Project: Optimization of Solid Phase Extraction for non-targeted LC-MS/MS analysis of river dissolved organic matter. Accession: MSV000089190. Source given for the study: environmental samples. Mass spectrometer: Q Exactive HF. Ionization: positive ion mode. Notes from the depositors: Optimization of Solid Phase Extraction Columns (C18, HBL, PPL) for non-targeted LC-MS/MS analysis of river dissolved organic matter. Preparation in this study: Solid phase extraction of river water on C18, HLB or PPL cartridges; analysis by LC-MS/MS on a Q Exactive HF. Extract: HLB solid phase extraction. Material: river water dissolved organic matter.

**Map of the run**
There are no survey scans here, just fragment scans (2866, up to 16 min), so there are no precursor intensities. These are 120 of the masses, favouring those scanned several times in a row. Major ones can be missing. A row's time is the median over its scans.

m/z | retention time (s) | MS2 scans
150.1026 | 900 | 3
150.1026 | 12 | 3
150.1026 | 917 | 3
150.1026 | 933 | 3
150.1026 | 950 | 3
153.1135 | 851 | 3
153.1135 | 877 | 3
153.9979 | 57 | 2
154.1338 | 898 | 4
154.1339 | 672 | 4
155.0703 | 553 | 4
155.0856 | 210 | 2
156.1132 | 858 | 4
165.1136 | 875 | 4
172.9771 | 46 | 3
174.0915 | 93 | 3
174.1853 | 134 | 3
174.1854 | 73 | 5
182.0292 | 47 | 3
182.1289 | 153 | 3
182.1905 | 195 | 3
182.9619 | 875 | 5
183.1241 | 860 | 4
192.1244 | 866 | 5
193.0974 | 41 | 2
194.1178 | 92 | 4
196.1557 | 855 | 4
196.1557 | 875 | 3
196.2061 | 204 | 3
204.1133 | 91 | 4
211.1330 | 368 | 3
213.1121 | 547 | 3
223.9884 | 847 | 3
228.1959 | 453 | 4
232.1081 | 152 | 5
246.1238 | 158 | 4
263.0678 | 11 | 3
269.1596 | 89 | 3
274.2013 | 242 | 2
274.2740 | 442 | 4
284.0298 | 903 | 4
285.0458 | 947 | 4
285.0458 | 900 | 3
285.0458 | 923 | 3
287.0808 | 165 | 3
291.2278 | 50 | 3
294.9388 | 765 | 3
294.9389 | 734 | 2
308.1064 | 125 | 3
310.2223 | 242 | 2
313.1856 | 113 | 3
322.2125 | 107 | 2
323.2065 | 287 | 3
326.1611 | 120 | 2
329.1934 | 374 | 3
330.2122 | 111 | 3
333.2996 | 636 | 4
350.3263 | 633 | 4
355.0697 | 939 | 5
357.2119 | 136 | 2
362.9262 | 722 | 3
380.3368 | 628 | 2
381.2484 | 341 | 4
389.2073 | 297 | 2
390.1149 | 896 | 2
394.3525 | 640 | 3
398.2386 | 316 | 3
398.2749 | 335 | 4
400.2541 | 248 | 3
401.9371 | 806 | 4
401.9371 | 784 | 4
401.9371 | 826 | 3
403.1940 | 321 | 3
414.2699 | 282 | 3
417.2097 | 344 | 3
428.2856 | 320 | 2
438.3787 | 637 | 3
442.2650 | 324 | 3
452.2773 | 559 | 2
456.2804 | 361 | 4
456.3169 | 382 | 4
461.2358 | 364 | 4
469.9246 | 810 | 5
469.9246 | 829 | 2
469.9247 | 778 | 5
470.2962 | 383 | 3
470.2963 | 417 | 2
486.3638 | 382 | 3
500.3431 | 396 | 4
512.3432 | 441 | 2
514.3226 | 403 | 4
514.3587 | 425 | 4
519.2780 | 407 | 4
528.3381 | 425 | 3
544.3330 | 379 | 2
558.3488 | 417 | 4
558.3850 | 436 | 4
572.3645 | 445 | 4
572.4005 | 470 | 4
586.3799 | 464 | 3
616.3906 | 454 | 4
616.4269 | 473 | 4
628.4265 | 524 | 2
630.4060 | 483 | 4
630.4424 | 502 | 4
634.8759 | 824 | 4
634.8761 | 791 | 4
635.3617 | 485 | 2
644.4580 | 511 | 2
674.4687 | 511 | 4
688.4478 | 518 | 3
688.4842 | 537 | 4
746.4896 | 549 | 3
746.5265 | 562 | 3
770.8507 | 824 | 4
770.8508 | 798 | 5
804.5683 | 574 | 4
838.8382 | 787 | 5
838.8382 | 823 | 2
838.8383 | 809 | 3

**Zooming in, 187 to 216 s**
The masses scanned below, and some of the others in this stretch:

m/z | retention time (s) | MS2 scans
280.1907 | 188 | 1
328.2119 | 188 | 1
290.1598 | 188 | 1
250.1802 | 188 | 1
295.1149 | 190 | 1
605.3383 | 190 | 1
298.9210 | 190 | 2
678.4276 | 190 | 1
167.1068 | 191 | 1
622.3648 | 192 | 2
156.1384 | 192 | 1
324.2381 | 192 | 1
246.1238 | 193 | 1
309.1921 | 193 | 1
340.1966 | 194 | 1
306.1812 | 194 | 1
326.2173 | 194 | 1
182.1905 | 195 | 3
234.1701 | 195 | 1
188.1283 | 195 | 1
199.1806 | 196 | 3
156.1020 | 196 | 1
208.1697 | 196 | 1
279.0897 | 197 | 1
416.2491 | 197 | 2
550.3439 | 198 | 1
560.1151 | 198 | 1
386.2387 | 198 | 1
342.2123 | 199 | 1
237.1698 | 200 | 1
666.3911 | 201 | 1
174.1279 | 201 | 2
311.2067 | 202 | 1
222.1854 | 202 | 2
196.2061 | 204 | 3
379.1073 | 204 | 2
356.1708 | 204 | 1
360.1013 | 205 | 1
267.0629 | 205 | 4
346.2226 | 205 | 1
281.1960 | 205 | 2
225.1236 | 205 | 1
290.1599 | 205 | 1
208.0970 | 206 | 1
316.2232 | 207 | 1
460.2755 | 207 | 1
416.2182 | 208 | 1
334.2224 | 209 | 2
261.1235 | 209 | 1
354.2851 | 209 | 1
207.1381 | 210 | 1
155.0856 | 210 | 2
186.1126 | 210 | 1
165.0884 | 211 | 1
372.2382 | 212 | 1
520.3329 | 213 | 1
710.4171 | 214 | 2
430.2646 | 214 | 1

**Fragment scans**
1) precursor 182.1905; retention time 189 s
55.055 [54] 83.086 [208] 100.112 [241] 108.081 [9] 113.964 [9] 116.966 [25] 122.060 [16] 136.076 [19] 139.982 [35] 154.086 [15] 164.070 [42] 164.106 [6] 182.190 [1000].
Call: Ion formula C12H24N+; adduct and structure open. Confidence 1.00.
Annotated peaks:
- m/z 182.190 C12H24N+ (precursor)
- m/z 100.112 C6H14N+
- m/z 83.086 C6H11+
- m/z 55.055 C4H7+

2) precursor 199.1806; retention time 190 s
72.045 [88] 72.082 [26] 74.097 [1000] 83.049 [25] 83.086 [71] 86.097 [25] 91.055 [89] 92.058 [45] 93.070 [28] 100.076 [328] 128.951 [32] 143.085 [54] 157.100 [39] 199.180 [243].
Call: C11H23N2O+; most likely C11H22N2O as [M+H]+. No structure assigned. Confidence 0.93.
Annotated peaks:
- m/z 199.180 C11H23N2O+ (precursor)
- m/z 100.076 C5H10NO+
- m/z 91.055 C7H7+
- m/z 83.086 C6H11+
- m/z 74.097 C4H12N+
- m/z 72.045 C3H6NO+
Ranked candidates for C11H22N2O [M+H]+:
- 3-cyclohexyl-1,1-diethylurea, CCN(CC)C(=O)NC1CCCCC1 (0.20)
- other (0.80)

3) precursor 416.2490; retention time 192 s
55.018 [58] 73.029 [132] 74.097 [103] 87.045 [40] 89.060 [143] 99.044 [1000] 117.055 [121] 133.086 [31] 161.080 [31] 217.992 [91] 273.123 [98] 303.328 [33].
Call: C17H38NO10+; most likely C17H34O10 as [M+NH4]+. No structure assigned. Confidence 0.88.
Annotated peaks:
- m/z 117.055 C5H9O3+
- m/z 99.044 C5H7O2+
- m/z 89.060 C4H9O2+
- m/z 87.045 C4H7O2+
- m/z 73.029 C3H5O2+
- m/z 55.018 C3H3O+
Ranked candidates for C17H34O10 [M+NH4]+:
- O=C(O)CCOCCOCCOCCOCCOCCOCCOCCO (0.26)
- O=C(CCOCCOCCOCCOCCOCCOCCO)OCCO (in silico) (0.05)
- O=C(CCOCCOCCOCCOCCO)OCCOCCOCCO (in silico) (0.03)
- other (0.66)

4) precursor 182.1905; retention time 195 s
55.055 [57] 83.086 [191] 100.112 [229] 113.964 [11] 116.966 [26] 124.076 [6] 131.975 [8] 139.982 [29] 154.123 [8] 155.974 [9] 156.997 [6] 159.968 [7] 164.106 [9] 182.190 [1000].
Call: Ion formula C12H24N+; adduct and structure open. Confidence 1.00.
Annotated peaks:
- m/z 182.190 C12H24N+ (precursor)
- m/z 100.112 C6H14N+
- m/z 83.086 C6H11+
- m/z 55.055 C4H7+

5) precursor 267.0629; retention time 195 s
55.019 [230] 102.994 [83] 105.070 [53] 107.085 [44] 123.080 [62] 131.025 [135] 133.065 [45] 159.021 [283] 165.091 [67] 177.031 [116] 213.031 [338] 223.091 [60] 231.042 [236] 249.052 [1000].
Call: [M+H]+ of C9H15O7P; best candidate, uncertain: 3-[bis(2-carboxyethyl)phosphoryl]propanoic acid, O=C(O)CCP(=O)(CCC(=O)O)CCC(=O)O. Confidence 0.54.
Annotated peaks:
- m/z 249.052 C9H14O6P+
- m/z 231.042 C9H12O5P+
- m/z 213.031 C9H10O4P+
- m/z 177.031 C6H10O4P+
- m/z 159.021 C6H8O3P+
- m/z 133.065 C9H9O+
- m/z 123.080 C8H11O+
- m/z 107.085 C8H11+
- m/z 105.070 C8H9+
- m/z 55.019 C3H3O+
Ranked candidates for C9H15O7P [M+H]+:
- 3-[bis(2-carboxyethyl)phosphoryl]propanoic acid, O=C(O)CCP(=O)(CCC(=O)O)CCC(=O)O (0.54)
- other (0.46)

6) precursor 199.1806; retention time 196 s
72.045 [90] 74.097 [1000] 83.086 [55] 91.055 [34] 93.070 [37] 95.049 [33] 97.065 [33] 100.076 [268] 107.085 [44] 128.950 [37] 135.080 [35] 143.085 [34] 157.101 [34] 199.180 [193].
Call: C11H23N2O+; most likely C11H22N2O as [M+H]+. No structure assigned. Confidence 0.93.
Annotated peaks:
- m/z 199.180 C11H23N2O+ (precursor)
- m/z 107.085 C8H11+
- m/z 100.076 C5H10NO+
- m/z 83.086 C6H11+
- m/z 74.097 C4H12N+
- m/z 72.045 C3H6NO+
Ranked candidates for C11H22N2O [M+H]+:
- 3-cyclohexyl-1,1-diethylurea, CCN(CC)C(=O)NC1CCCCC1 (0.20)
- other (0.80)

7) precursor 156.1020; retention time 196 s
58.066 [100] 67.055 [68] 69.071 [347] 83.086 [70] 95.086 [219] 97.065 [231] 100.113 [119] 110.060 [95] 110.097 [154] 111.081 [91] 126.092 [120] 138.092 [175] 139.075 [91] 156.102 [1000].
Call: Ion formula C8H14NO2+; adduct and structure open. Confidence 0.99.
Annotated peaks:
- m/z 156.102 C8H14NO2+ (precursor)
- m/z 139.075 C8H11O2+
- m/z 138.092 C8H12NO+
- m/z 126.092 C7H12NO+
- m/z 111.081 C7H11O+
- m/z 110.097 C7H12N+
- m/z 110.060 C6H8NO+
- m/z 100.113 C6H14N+
- m/z 97.065 C6H9O+
- m/z 95.086 C7H11+
- m/z 83.086 C6H11+
- m/z 69.071 C5H9+
- m/z 67.055 C5H7+
- m/z 58.066 C3H8N+

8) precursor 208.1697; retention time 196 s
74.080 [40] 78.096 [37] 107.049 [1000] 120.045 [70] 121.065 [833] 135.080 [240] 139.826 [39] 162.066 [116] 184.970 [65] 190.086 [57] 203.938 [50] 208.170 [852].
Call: Ion formula C13H22NO+; adduct and structure open. Confidence 1.00.
Annotated peaks:
- m/z 208.170 C13H22NO+ (precursor)
- m/z 135.080 C9H11O+
- m/z 121.065 C8H9O+
- m/z 107.049 C7H7O+

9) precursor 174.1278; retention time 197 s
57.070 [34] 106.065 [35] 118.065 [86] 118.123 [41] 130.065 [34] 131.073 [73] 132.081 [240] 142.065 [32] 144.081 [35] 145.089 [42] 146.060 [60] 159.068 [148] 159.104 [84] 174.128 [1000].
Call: C12H16N+; most likely C12H15N as [M+H]+. No structure assigned. Confidence 0.93.
Annotated peaks:
- m/z 174.128 C12H16N+ (precursor)
- m/z 159.104 C11H13N+•
- m/z 145.089 C10H11N+•
- m/z 144.081 C10H10N+
- m/z 132.081 C9H10N+
- m/z 131.073 C9H9N+•
- m/z 130.065 C9H8N+
- m/z 118.065 C8H8N+
- m/z 106.065 C7H8N+
- m/z 57.070 C4H9+
Ranked candidates for C12H15N [M+H]+:
- 2,2,4-Trimethyl-1,2-dihydroquinoline, CC1=CC(C)(C)Nc2ccccc21 (0.19)
- 2,7b-dimethyl-1,1a,2,3-tetrahydrocyclopropa[c]quinoline, CC1Nc2ccccc2C2(C)CC12 (0.04)
- other (0.77)

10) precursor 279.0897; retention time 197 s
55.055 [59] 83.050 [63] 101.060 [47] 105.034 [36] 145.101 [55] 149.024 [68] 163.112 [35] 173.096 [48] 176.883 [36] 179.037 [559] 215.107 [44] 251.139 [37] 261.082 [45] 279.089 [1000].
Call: C14H16ClN2O2+; most likely C14H15ClN2O2 as [M+H]+. No structure assigned. Confidence 0.75.
Annotated peaks:
- m/z 279.089 C14H16ClN2O2+ (precursor)
- m/z 215.107 C14H15O2+
- m/z 179.037 C9H8ClN2+
- m/z 173.096 C12H13O+
- m/z 163.112 C11H15O+
- m/z 145.101 C11H13+
- m/z 105.034 C7H5O+
- m/z 101.060 C5H9O2+
- m/z 83.050 C5H7O+
- m/z 55.055 C4H7+

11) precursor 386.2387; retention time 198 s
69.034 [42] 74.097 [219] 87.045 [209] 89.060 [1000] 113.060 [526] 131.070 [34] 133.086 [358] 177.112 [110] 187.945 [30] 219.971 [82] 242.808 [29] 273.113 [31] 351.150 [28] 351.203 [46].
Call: Ion formula C16H36NO9+; adduct and structure open. Confidence 0.99.
Annotated peaks:
- m/z 351.203 C16H31O8+
- m/z 177.112 C8H17O4+
- m/z 133.086 C6H13O3+
- m/z 113.060 C6H9O2+
- m/z 89.060 C4H9O2+
- m/z 87.045 C4H7O2+
- m/z 69.034 C4H5O+

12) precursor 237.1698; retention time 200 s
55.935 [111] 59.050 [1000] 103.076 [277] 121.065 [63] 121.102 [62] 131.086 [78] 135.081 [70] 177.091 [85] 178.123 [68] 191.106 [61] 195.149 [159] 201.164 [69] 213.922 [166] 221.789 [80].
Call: C11H25O5+; most likely C11H24O5 as [M+H]+. No structure assigned. Confidence 0.94.
Annotated peaks:
- m/z 135.081 C9H11O+
- m/z 121.102 C9H13+
- m/z 121.065 C8H9O+
- m/z 103.076 C5H11O2+
- m/z 59.050 C3H7O+

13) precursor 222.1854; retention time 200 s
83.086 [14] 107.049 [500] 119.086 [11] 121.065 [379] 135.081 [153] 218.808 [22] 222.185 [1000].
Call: Ion formula C14H24NO+; adduct and structure open. Confidence 1.00.
Annotated peaks:
- m/z 222.185 C14H24NO+ (precursor)
- m/z 135.081 C9H11O+
- m/z 121.065 C8H9O+
- m/z 107.049 C7H7O+

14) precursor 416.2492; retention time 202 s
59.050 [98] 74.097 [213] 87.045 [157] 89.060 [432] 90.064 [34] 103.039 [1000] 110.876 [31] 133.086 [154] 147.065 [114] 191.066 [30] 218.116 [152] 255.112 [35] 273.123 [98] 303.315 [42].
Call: Ion formula C17H38NO10+; adduct and structure open. Confidence 0.93.
Annotated peaks:
- m/z 147.065 C6H11O4+
- m/z 133.086 C6H13O3+
- m/z 103.039 C4H7O3+
- m/z 89.060 C4H9O2+
- m/z 87.045 C4H7O2+
- m/z 59.050 C3H7O+

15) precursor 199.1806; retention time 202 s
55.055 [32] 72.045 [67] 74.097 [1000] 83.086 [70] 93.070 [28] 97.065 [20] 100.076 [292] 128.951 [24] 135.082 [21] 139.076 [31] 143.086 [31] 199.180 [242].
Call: C11H23N2O+; most likely C11H22N2O as [M+H]+. No structure assigned. Confidence 0.96.
Annotated peaks:
- m/z 199.180 C11H23N2O+ (precursor)
- m/z 100.076 C5H10NO+
- m/z 83.086 C6H11+
- m/z 74.097 C4H12N+
- m/z 72.045 C3H6NO+
Ranked candidates for C11H22N2O [M+H]+:
- 3-cyclohexyl-1,1-diethylurea, CCN(CC)C(=O)NC1CCCCC1 (0.20)
- other (0.80)

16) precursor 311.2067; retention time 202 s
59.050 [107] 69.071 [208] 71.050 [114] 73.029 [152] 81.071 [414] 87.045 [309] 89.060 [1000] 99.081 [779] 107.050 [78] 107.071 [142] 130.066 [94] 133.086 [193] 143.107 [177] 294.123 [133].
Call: C14H31O7+; most likely C14H30O7 as [M+H]+. No structure assigned. Confidence 0.97.
Annotated peaks:
- m/z 143.107 C8H15O2+
- m/z 133.086 C6H13O3+
- m/z 107.071 C4H11O3+
- m/z 107.050 C7H7O+
- m/z 99.081 C6H11O+
- m/z 89.060 C4H9O2+
- m/z 87.045 C4H7O2+
- m/z 81.071 C6H9+
- m/z 73.029 C3H5O2+
- m/z 71.050 C4H7O+
- m/z 69.071 C5H9+
- m/z 59.050 C3H7O+
Ranked candidates for C14H30O7 [M+H]+:
- CCC(CO)(COCCO)COCCOCCOCCO (in silico) (0.16)
- CCC(CO)(CO)COCCOCCOCCOCCO (0.07)
- other (0.77)

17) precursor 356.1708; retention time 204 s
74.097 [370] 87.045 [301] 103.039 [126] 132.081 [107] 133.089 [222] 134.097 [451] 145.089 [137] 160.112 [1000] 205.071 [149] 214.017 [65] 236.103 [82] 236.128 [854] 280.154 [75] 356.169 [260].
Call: C17H26NO7+; most likely C17H25NO7 as [M+H]+. No structure assigned. Confidence 0.73. Class: Benzene and substituted derivatives.
Annotated peaks:
- m/z 356.169 C17H26NO7+ (precursor)
- m/z 236.128 C13H18NO3+
- m/z 205.071 C8H13O6+
- m/z 160.112 C11H14N+
- m/z 145.089 C10H11N+•
- m/z 134.097 C9H12N+
- m/z 133.089 C9H11N+•
- m/z 132.081 C9H10N+
- m/z 103.039 C4H7O3+
- m/z 87.045 C4H7O2+
- m/z 74.097 C4H12N+

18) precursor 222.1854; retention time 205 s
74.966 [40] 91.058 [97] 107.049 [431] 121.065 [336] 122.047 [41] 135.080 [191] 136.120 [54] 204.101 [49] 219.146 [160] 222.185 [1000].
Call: Ion formula C14H24NO+; adduct and structure open. Confidence 1.00.
Annotated peaks:
- m/z 222.185 C14H24NO+ (precursor)
- m/z 135.080 C9H11O+
- m/z 121.065 C8H9O+
- m/z 107.049 C7H7O+

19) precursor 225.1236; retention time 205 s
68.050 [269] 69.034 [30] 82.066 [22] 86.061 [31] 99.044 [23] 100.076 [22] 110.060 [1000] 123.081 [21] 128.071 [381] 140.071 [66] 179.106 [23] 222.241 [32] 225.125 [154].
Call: C11H17N2O3+; most likely C11H16N2O3 as [M+H]+. No structure assigned. Confidence 0.93.
Annotated peaks:
- m/z 225.125 C11H17N2O3+ (precursor)
- m/z 140.071 C7H10NO2+
- m/z 128.071 C6H10NO2+
- m/z 110.060 C6H8NO+
- m/z 68.050 C4H6N+

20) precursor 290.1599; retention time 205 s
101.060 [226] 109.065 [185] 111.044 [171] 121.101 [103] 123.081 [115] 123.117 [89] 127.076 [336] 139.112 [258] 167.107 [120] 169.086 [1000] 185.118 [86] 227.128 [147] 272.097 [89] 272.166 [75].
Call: C13H24NO6+; most likely C13H20O6 as [M+NH4]+. No structure assigned. Confidence 0.90.
Annotated peaks:
- m/z 227.128 C12H19O4+
- m/z 185.118 C10H17O3+
- m/z 169.086 C9H13O3+
- m/z 167.107 C10H15O2+
- m/z 139.112 C9H15O+
- m/z 127.076 C7H11O2+
- m/z 123.117 C9H15+
- m/z 123.081 C8H11O+
- m/z 121.101 C9H13+
- m/z 111.044 C6H7O2+
- m/z 109.065 C7H9O+
- m/z 101.060 C5H9O2+
Ranked candidates for C13H20O6 [M+NH4]+:
- 6,8-dioxotridecanedioic acid, O=C(O)CCCCC(=O)CC(=O)CCCCC(=O)O (0.05)
- CCC1CC(=O)OC(C)CC(=O)OC(C)CC(=O)O1 (0.03)
- CC(C)(CC(=O)CC(=O)CC(C)(C)C(=O)O)C(=O)O (in silico) (0.03)
- other (0.89)

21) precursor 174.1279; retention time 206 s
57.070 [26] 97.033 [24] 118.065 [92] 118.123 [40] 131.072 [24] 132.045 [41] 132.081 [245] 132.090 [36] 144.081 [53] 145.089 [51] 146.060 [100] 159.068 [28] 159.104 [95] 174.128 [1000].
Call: C12H16N+; most likely C12H15N as [M+H]+. No structure assigned. Confidence 0.94.
Annotated peaks:
- m/z 174.128 C12H16N+ (precursor)
- m/z 159.104 C11H13N+•
- m/z 145.089 C10H11N+•
- m/z 144.081 C10H10N+
- m/z 132.081 C9H10N+
- m/z 131.072 C9H9N+•
- m/z 118.065 C8H8N+
- m/z 57.070 C4H9+
Ranked candidates for C12H15N [M+H]+:
- 2,2,4-Trimethyl-1,2-dihydroquinoline, CC1=CC(C)(C)Nc2ccccc21 (0.29)
- other (0.71)

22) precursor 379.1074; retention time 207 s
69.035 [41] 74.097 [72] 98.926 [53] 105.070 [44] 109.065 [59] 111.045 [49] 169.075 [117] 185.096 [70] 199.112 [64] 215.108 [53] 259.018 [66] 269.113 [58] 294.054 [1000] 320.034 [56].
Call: [M+H]+ of C16H18N4O5S; probably Torasemidecarboxylic acid, CC(C)NC(=O)NS(=O)(=O)c1cnccc1Nc1cccc(C(=O)O)c1 or a near isomer. Confidence 0.88.
Annotated peaks:
- m/z 320.034 C13H10N3O5S+
- m/z 294.054 C12H12N3O4S+
- m/z 269.113 C12H17N2O5+
- m/z 259.018 C12H7N2O3S+
- m/z 215.108 C14H15O2+
- m/z 199.112 C14H15O+
- m/z 185.096 C13H13O+
- m/z 111.045 C6H7O2+
- m/z 109.065 C7H9O+
- m/z 105.070 C8H9+
- m/z 74.097 C4H12N+
Ranked candidates for C16H18N4O5S [M+H]+:
- Torasemidecarboxylic acid, CC(C)NC(=O)NS(=O)(=O)c1cnccc1Nc1cccc(C(=O)O)c1 (0.47)
- CCCNC(=O)NS(=O)(=O)c1cnccc1Nc1cccc(C(=O)O)c1 (in silico) (0.05)
- CC(C)NC(=O)NS(=O)(=O)c1cnccc1Nc1ccc(C(=O)O)cc1 (in silico) (0.03)
- other (0.45)

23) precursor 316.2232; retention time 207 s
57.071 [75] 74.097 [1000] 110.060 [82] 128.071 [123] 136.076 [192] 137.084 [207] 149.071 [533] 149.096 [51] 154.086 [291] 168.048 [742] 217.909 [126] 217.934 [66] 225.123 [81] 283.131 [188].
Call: By mass alone: 154.086 C8H12NO2+, 149.096 C10H13O+, 128.071 C6H10NO2+, 110.060 C6H8NO+.

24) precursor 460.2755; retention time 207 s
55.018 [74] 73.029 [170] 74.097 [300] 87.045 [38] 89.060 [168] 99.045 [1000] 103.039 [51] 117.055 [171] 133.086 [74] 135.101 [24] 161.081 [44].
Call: Ion formula C19H42NO11+; adduct and structure open. Confidence 0.98.
Annotated peaks:
- m/z 161.081 C7H13O4+
- m/z 133.086 C6H13O3+
- m/z 117.055 C5H9O3+
- m/z 103.039 C4H7O3+
- m/z 99.045 C5H7O2+
- m/z 89.060 C4H9O2+
- m/z 73.029 C3H5O2+
- m/z 55.018 C3H3O+

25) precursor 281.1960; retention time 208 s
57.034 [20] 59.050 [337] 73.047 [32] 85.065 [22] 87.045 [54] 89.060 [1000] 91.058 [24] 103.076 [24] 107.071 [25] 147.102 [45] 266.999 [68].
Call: C13H29O6+; most likely C13H28O6 as [M+H]+. No structure assigned. Confidence 0.92. Class: Organooxygen compounds.
Annotated peaks:
- m/z 147.102 C7H15O3+
- m/z 89.060 C4H9O2+
- m/z 87.045 C4H7O2+
- m/z 59.050 C3H7O+
Ranked candidates for C13H28O6 [M+H]+:
- CC(O)COC(C)COC(C)COCCOCCO (in silico) (0.06)
- CC(CO)OCC(C)OCC(C)OCCOCCO (in silico) (0.06)
- OCCCOCCCOCCCOCCOCCO (in silico) (0.03)
- other (0.85)

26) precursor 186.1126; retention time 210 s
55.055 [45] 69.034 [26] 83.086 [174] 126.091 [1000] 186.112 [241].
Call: Ion formula C9H16NO3+; adduct and structure open. Confidence 0.99.
Annotated peaks:
- m/z 186.112 C9H16NO3+ (precursor)
- m/z 126.091 C7H12NO+
- m/z 83.086 C6H11+
- m/z 55.055 C4H7+

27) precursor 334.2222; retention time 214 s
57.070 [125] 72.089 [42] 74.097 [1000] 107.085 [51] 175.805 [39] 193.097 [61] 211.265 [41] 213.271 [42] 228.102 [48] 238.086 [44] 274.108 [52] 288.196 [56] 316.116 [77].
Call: By mass alone: 107.085 C8H11+, 74.097 C4H12N+. Ranked ion formulas (unconfirmed): C16H32NO6+ 0.20.

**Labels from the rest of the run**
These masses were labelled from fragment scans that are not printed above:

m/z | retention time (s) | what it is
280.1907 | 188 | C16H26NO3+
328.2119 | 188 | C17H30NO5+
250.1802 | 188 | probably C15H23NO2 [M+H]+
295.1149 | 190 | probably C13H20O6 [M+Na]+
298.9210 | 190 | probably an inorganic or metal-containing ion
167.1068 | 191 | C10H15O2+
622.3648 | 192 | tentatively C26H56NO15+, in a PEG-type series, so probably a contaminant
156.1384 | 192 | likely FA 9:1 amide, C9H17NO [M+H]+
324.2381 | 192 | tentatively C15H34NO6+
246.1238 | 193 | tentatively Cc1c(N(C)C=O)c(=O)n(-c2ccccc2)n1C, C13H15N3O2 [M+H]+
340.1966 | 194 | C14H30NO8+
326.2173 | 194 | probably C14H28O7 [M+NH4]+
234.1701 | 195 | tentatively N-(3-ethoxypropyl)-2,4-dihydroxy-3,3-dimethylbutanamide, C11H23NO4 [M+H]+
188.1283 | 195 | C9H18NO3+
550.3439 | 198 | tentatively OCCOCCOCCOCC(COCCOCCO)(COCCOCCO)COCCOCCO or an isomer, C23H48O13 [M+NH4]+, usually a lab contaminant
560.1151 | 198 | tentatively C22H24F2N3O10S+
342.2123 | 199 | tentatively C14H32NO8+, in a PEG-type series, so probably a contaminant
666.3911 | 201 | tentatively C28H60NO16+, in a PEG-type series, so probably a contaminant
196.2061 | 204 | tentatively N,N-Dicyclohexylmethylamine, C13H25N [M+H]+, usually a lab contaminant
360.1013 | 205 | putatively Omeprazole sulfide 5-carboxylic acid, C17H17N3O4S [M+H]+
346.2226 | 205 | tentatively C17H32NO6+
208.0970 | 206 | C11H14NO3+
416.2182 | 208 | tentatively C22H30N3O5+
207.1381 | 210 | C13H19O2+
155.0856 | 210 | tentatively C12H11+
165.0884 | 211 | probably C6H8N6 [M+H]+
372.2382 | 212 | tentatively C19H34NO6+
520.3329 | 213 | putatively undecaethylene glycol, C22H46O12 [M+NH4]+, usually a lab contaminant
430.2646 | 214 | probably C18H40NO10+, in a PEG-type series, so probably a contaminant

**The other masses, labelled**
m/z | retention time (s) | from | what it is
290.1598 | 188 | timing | probably [M+NH4]+ of the molecule that gives 295.1149 (C13H20O6)
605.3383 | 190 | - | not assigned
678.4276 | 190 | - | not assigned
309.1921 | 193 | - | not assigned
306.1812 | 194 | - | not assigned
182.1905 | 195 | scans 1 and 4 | C12H24N+
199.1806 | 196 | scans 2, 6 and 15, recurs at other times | probably C11H22N2O [M+H]+ (perhaps background, or a peak's tail)
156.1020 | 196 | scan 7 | C8H14NO2+
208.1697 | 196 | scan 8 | C13H22NO+
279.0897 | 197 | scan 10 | probably C14H15ClN2O2 [M+H]+
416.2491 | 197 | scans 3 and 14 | probably C17H34O10 [M+NH4]+
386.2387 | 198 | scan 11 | C16H36NO9+, in a PEG-type series, so probably a contaminant
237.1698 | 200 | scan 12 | probably C11H24O5 [M+H]+
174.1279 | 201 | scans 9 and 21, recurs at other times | probably C12H15N [M+H]+ (perhaps background, or a peak's tail)
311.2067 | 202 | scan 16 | probably C14H30O7 [M+H]+
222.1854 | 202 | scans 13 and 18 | C14H24NO+
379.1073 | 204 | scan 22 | likely Torasemidecarboxylic acid or an isomer, C16H18N4O5S [M+H]+
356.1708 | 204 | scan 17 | probably C17H25NO7 [M+H]+
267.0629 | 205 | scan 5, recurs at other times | tentatively 3-[bis(2-carboxyethyl)phosphoryl]propanoic acid, C9H15O7P [M+H]+ (perhaps background, or a peak's tail)
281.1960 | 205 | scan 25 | probably C13H28O6 [M+H]+
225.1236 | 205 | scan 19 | probably C11H16N2O3 [M+H]+
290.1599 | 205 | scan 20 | probably C13H20O6 [M+NH4]+
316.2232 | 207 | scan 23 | not assigned
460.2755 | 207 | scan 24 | C19H42NO11+
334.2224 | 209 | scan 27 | not assigned
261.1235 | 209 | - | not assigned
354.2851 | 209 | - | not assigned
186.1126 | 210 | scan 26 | C9H16NO3+
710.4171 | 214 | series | likely a PEG-type polymer or detergent, one of a series with steps of C2H4O

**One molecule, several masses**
- At 190 s, 2 masses probably come from one molecule, C13H20O6: 295.1149 [M+Na]+ and 290.1598 [M+NH4]+.